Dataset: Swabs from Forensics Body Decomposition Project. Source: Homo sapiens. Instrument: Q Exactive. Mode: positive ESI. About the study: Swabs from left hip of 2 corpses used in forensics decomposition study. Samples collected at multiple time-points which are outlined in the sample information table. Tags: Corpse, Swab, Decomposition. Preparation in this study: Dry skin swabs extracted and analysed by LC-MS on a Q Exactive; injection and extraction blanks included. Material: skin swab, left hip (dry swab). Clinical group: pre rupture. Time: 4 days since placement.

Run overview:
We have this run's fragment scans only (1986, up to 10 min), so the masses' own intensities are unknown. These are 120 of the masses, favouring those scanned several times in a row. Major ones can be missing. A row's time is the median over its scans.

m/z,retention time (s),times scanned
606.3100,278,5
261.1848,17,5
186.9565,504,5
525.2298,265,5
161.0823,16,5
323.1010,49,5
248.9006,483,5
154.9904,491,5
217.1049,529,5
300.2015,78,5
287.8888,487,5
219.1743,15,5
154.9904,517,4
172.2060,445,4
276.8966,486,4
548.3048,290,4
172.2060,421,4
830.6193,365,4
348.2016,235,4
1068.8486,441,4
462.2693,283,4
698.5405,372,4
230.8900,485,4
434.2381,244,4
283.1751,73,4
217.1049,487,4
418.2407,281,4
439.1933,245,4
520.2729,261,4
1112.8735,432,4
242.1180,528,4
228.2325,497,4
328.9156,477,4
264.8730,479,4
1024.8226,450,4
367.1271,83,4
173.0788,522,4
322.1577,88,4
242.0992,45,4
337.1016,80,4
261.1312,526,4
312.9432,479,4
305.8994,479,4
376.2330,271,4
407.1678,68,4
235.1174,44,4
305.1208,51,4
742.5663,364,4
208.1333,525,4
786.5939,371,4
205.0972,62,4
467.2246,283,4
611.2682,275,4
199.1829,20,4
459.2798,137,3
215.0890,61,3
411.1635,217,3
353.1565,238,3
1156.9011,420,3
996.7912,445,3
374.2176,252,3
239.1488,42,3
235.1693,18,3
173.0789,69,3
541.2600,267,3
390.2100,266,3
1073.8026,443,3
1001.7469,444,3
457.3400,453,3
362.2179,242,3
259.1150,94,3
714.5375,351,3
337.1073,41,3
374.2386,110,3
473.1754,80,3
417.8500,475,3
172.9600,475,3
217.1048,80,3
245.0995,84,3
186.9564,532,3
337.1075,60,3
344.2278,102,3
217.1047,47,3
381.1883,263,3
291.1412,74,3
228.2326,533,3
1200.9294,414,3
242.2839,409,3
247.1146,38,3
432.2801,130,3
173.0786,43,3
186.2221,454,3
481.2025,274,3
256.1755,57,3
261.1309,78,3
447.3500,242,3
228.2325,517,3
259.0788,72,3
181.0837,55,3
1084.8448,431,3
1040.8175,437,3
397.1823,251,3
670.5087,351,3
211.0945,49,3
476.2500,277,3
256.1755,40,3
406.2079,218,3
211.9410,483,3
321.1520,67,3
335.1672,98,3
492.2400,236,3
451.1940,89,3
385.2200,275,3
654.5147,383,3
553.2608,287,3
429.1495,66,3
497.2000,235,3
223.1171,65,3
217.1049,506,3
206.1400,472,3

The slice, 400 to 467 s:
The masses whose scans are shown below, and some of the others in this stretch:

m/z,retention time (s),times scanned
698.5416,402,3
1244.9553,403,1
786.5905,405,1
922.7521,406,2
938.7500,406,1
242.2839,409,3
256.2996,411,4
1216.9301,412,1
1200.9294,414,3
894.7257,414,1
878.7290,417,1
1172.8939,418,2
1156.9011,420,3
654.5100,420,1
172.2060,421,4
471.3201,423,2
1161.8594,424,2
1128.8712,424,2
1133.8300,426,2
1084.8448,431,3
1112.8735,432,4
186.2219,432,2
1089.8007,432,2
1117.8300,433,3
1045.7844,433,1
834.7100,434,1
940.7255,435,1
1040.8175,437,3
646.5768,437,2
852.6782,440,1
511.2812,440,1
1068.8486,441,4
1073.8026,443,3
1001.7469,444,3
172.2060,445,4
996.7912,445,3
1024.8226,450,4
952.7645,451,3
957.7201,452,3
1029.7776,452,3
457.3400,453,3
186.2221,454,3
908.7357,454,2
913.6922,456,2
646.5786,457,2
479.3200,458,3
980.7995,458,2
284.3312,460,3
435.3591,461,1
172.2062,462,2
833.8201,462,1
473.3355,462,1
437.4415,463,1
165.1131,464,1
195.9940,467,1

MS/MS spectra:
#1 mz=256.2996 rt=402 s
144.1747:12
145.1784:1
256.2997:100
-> Composition C17H38N+; not identified further. Class: Organonitrogen compounds.
Fragment ions: m/z 144.1747 C9H22N+ (C8H16 lost); m/z 256.2997 C17H38N+ precursor

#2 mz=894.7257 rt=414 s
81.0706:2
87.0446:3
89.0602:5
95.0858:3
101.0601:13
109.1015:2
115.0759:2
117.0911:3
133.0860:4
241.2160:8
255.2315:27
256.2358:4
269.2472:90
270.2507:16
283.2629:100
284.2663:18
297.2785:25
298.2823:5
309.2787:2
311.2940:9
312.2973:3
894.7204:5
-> Fragments with one fitting formula: 101.0601 C5H9O2+, 89.0602 C4H9O2+.

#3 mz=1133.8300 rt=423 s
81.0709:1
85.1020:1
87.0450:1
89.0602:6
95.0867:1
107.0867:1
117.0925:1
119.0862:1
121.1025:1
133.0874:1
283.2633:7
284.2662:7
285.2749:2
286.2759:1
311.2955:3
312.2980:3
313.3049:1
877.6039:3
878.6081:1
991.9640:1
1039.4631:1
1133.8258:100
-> Fragments with one fitting formula: 119.0862 C9H11+, 89.0602 C4H9O2+, 87.0450 C4H7O2+, 85.1020 C6H13+.

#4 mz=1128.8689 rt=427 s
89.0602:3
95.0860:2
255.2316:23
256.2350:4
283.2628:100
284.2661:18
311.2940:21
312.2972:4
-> Ion formula probably C60H122NO17+.
Fragment ions: m/z 255.2316 C16H31O2+; m/z 283.2628 C18H35O2+; m/z 311.2940 C20H39O2+
Structure candidates for C60H118O17 [M+NH4]+, most likely first: 0.14 CCCCCCCCCCCCCCCC(=O)OCCOCCOCCOCCOCCOCCOCCOCCOCCOCCOCCOCCOCCOCCOC(=O)CCCCCCCCCCCCCCC (in silico); 0.86 not listed

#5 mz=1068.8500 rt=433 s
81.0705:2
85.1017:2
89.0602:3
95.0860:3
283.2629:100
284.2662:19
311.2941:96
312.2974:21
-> Likely CCCCCCCCCCCCCCCCCC(=O)OCCOCCOCCOCCOCCOCCOCCOCCOCCOCCOCCOCCOC(=O)CCCCCCCCCCCCCCC or a close isomer (C58H114O15, [M+NH4]+).
Fragment ions: m/z 283.2629 C18H35O2+; m/z 311.2941 C20H39O2+

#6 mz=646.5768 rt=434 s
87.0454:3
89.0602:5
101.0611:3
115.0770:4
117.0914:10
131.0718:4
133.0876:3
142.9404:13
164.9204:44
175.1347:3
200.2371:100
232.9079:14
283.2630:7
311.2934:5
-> Fragments with one fitting formula: 117.0914 C6H13O2+, 89.0602 C4H9O2+.

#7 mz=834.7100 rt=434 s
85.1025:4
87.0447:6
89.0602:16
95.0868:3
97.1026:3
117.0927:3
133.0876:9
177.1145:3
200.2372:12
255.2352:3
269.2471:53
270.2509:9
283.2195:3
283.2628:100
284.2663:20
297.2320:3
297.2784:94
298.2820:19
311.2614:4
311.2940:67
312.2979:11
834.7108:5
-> Fragments with one fitting formula: 89.0602 C4H9O2+, 87.0447 C4H7O2+.

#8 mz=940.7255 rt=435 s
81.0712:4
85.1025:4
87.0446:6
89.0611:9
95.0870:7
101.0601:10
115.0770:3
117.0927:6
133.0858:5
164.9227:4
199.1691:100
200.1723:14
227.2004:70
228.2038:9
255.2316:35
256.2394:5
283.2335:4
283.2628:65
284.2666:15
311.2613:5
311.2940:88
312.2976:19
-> [M+NH4]+ of C50H98O14; a weak lead is CCCCCCCCCCCCCCCCCC(=O)OCCOCCOCCOCCOCCOCCOCCOCCOCCOCCOCCOC(=O)CCCCCCCCC or something close to it. Class: Glycerolipids.
Fragment ions: m/z 87.0446 C4H7O2+; m/z 101.0601 C5H9O2+; m/z 199.1691 C12H23O2+; m/z 227.2004 C14H27O2+; m/z 255.2316 C16H31O2+; m/z 283.2628 C18H35O2+; m/z 311.2940 C20H39O2+

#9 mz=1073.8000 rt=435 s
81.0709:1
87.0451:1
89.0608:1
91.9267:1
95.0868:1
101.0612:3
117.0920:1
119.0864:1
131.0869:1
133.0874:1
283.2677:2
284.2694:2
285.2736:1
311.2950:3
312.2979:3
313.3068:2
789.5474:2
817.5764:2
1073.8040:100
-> Comes out with scan 5, and the two masses fit one molecule, C58H114O15, as [M+NH4]+ there and [M+Na]+ here. That would make the ion C58H114NaO15+.

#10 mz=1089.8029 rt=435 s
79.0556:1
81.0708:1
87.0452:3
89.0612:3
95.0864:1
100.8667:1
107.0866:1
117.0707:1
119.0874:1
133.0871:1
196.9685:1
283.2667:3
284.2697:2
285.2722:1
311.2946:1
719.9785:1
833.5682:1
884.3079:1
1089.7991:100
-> Fragments with one fitting formula: 117.0707 C9H9+, 95.0864 C7H11+, 81.0708 C6H9+.

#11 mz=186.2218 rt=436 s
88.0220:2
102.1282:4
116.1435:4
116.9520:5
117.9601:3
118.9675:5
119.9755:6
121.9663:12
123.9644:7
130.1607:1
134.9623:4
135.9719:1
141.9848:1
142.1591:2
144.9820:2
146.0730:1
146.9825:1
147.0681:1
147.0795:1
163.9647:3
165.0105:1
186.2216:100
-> Ion formula probably C12H28N+. This spectrum alone may not be enough to confirm it.

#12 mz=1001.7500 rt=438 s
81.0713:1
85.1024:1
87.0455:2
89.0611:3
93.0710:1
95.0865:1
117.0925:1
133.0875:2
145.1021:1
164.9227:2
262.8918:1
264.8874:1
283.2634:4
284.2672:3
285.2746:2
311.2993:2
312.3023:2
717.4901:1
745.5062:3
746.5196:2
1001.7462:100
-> Fragments with one fitting formula: 145.1021 C11H13+, 95.0865 C7H11+.

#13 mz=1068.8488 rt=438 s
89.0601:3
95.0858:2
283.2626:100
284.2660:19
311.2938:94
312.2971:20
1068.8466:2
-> Likely CCCCCCCCCCCCCCCCCC(=O)OCCOCCOCCOCCOCCOCCOCCOCCOCCOCCOCCOCCOC(=O)CCCCCCCCCCCCCCC or a close isomer (C58H114O15, [M+NH4]+).
Fragment ions: m/z 283.2626 C18H35O2+; m/z 311.2938 C20H39O2+; m/z 1068.8466 C58H118NO15+ precursor

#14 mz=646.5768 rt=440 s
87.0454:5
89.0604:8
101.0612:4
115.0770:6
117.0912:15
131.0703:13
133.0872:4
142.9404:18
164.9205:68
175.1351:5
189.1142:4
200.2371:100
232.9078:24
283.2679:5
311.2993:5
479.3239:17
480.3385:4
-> Fragments with one fitting formula: 117.0912 C6H13O2+, 89.0604 C4H9O2+.

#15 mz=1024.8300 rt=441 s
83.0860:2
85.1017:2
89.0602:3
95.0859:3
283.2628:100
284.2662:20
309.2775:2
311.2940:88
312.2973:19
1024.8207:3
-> Ion formula probably C56H114NO14+.
Fragment ions: m/z 283.2628 C18H35O2+; m/z 311.2940 C20H39O2+; m/z 1024.8207 C56H114NO14+ precursor
Structure candidates for C56H110O14 [M+NH4]+, most likely first: 0.53 CCCCCCCCCCCCCCCCCC(=O)OCCOCCOCCOCCOCCOCCOCCOCCOCCOCCOCCOC(=O)CCCCCCCCCCCCCCC; 0.47 not listed

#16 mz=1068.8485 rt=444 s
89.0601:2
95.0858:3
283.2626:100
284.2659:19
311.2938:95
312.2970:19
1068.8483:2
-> Likely CCCCCCCCCCCCCCCCCC(=O)OCCOCCOCCOCCOCCOCCOCCOCCOCCOCCOCCOCCOC(=O)CCCCCCCCCCCCCCC or a close isomer (C58H114O15, [M+NH4]+).
Fragment ions: m/z 283.2626 C18H35O2+; m/z 311.2938 C20H39O2+; m/z 1068.8483 C58H118NO15+ precursor

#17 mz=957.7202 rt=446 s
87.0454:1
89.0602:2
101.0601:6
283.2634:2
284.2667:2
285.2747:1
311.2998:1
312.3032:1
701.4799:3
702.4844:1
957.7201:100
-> C52H102NaO13+; most likely C52H102O13 as [M+Na]+. No structure assigned. Class: Glycerolipids. This ion alone may not settle the call.
Fragment ions: m/z 101.0601 C5H9O2+; m/z 283.2634 C18H35O2+; m/z 701.4799 C36H70NaO11+; m/z 957.7201 C52H102NaO13+ precursor

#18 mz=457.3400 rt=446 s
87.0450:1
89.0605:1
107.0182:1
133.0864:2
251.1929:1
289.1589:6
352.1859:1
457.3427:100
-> Ion formula probably C24H51NaO4P+. This scan alone may not settle the call.

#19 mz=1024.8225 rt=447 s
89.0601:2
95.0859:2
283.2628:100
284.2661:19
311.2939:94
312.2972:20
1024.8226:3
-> Ion formula probably C56H114NO14+.
Fragment ions: m/z 283.2628 C18H35O2+; m/z 311.2939 C20H39O2+; m/z 1024.8226 C56H114NO14+ precursor
Structure candidates for C56H110O14 [M+NH4]+, most likely first: 0.53 CCCCCCCCCCCCCCCCCC(=O)OCCOCCOCCOCCOCCOCCOCCOCCOCCOCCOCCOC(=O)CCCCCCCCCCCCCCC; 0.47 not listed

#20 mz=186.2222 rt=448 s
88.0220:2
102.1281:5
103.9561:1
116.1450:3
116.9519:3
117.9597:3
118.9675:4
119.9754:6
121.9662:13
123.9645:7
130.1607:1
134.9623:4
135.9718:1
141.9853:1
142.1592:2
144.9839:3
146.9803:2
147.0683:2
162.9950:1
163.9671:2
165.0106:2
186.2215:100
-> Ion formula probably C12H28N+. May be an in-source fragment.

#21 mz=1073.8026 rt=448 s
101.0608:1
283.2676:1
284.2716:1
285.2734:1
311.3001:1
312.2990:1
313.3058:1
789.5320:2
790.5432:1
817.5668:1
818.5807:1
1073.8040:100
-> This mass peaks at the same time as that of scan 5, and the two masses fit one molecule, C58H114O15, as [M+NH4]+ there and [M+Na]+ here. [M+Na]+ of C58H114O15; a weak lead is CCCCCCCCCCCCCCCCCC(=O)OCCOCCOCCOCCOCCOCCOCCOCCOCCOCCOCCOCCOC(=O)CCCCCCCCCCCCCCC or something close to it.

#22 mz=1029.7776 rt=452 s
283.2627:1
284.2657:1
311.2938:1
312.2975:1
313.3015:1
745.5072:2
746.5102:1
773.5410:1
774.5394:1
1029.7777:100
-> [M+Na]+ of C56H110O14; a weak lead is CCCCCCCCCCCCCCCCCC(=O)OCCOCCOCCOCCOCCOCCOCCOCCOCCOCCOCCOC(=O)CCCCCCCCCCCCCCC or something close to it.
Fragment ions: m/z 283.2627 C18H35O2+; m/z 311.2938 C20H39O2+; m/z 745.5072 C38H74NaO12+; m/z 773.5410 C40H78NaO12+; m/z 1029.7777 C56H110NaO14+ precursor

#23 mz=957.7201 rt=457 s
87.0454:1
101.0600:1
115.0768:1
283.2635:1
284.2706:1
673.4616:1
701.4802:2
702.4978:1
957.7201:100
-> C52H102NaO13+; most likely C52H102O13 as [M+Na]+. No structure assigned. Class: Glycerolipids. This ion alone may not settle the call.
Fragment ions: m/z 101.0600 C5H9O2+; m/z 283.2635 C18H35O2+; m/z 701.4802 C36H70NaO11+; m/z 957.7201 C52H102NaO13+ precursor

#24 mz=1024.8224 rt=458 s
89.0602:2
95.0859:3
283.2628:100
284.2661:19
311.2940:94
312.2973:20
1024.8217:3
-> Comes out with scan 22, and together they fit one molecule, C56H110O14, as [M+Na]+ there and [M+NH4]+ here. The ion is then C56H114NO14+.
Fragment ions: m/z 283.2628 C18H35O2+; m/z 311.2940 C20H39O2+; m/z 1024.8217 C56H114NO14+ precursor
Structure candidates for C56H110O14 [M+NH4]+, most likely first: 0.53 CCCCCCCCCCCCCCCCCC(=O)OCCOCCOCCOCCOCCOCCOCCOCCOCCOCCOCCOC(=O)CCCCCCCCCCCCCCC; 0.47 not listed

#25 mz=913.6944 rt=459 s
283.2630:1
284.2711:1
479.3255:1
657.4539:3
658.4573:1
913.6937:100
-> C50H98NaO12+; most likely C50H98O12 as [M+Na]+. No structure assigned. This ion alone may not settle the call.
Fragment ions: m/z 283.2630 C18H35O2+; m/z 657.4539 C34H66NaO10+; m/z 913.6937 C50H98NaO12+ precursor

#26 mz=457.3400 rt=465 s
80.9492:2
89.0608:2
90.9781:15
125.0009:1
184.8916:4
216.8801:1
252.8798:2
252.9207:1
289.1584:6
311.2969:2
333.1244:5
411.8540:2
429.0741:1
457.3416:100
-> Ion formula probably C24H51NaO4P+. This scan alone may not settle the call.

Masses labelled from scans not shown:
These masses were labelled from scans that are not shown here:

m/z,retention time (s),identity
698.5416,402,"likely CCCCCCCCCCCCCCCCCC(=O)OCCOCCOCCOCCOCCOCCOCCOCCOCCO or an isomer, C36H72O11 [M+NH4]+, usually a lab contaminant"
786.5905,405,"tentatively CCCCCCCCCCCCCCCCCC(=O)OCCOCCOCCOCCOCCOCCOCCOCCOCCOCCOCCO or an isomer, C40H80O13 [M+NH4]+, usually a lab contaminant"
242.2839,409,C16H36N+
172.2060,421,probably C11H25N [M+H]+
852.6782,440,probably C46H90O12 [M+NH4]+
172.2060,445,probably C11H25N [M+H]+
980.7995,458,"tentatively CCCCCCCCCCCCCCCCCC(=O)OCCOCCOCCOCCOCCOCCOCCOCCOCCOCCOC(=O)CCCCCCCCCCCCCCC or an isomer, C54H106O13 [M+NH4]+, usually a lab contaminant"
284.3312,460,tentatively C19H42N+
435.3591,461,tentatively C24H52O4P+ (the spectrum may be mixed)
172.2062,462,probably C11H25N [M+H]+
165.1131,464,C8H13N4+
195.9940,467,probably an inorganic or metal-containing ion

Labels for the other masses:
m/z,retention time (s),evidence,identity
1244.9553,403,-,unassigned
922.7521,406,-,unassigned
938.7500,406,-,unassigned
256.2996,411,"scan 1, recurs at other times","C17H38N+ (perhaps background, or a peak's tail)"
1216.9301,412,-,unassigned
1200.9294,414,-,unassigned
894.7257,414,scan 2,unassigned
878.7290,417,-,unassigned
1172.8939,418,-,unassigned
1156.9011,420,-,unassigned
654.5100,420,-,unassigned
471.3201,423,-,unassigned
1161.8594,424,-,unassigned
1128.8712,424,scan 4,tentatively C60H122NO17+
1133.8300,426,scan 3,unassigned
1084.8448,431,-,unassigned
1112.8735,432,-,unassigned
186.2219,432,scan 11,tentatively C12H28N+
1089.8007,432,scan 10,unassigned
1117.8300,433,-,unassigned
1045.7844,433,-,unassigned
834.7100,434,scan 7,unassigned
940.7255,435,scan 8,"tentatively CCCCCCCCCCCCCCCCCC(=O)OCCOCCOCCOCCOCCOCCOCCOCCOCCOCCOCCOC(=O)CCCCCCCCC or an isomer, C50H98O14 [M+NH4]+, usually a lab contaminant"
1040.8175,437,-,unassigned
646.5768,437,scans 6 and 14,unassigned
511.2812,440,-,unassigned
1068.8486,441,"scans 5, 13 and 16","likely CCCCCCCCCCCCCCCCCC(=O)OCCOCCOCCOCCOCCOCCOCCOCCOCCOCCOCCOCCOC(=O)CCCCCCCCCCCCCCC or an isomer, C58H114O15 [M+NH4]+, usually a lab contaminant"
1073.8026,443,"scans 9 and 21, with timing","probably [M+Na]+ of the molecule that gives 1068.8486 (C58H114O15), usually a lab contaminant"
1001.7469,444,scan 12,unassigned
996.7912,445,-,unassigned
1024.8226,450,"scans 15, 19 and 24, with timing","probably [M+NH4]+ of the molecule that gives 1029.7776 (C56H110O14), usually a lab contaminant"
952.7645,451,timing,probably [M+NH4]+ of the molecule that gives 957.7201 (C52H102O13)
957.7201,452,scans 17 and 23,probably C52H102O13 [M+Na]+
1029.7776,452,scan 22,"tentatively CCCCCCCCCCCCCCCCCC(=O)OCCOCCOCCOCCOCCOCCOCCOCCOCCOCCOCCOC(=O)CCCCCCCCCCCCCCC or an isomer, C56H110O14 [M+Na]+, usually a lab contaminant"
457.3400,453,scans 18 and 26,tentatively C24H51NaO4P+
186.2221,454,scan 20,tentatively C12H28N+
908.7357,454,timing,probably [M+NH4]+ of the molecule that gives 913.6922 (C50H98O12)
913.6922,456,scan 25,probably C50H98O12 [M+Na]+
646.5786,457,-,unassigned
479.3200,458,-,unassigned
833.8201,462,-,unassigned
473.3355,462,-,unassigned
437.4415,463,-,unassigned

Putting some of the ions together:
- At 441 s, 2 masses probably come from one molecule, likely CCCCCCCCCCCCCCCCCC(=O)OCCOCCOCCOCCOCCOCCOCCOCCOCCOCCOCCOCCOC(=O)CCCCCCCCCCCCCCC or an isomer (C58H114O15), usually a lab contaminant: 1068.8486 [M+NH4]+ and 1073.8026 [M+Na]+.
- At 452 s, 2 masses probably come from one molecule, C52H102O13: 957.7201 [M+Na]+ and 952.7645 [M+NH4]+.
- At 452 s, 2 masses probably come from one molecule, tentatively CCCCCCCCCCCCCCCCCC(=O)OCCOCCOCCOCCOCCOCCOCCOCCOCCOCCOCCOC(=O)CCCCCCCCCCCCCCC or an isomer (C56H110O14), usually a lab contaminant: 1029.7776 [M+Na]+ and 1024.8226 [M+NH4]+.
- At 456 s, 2 masses probably come from one molecule, C50H98O12: 913.6922 [M+Na]+ and 908.7357 [M+NH4]+.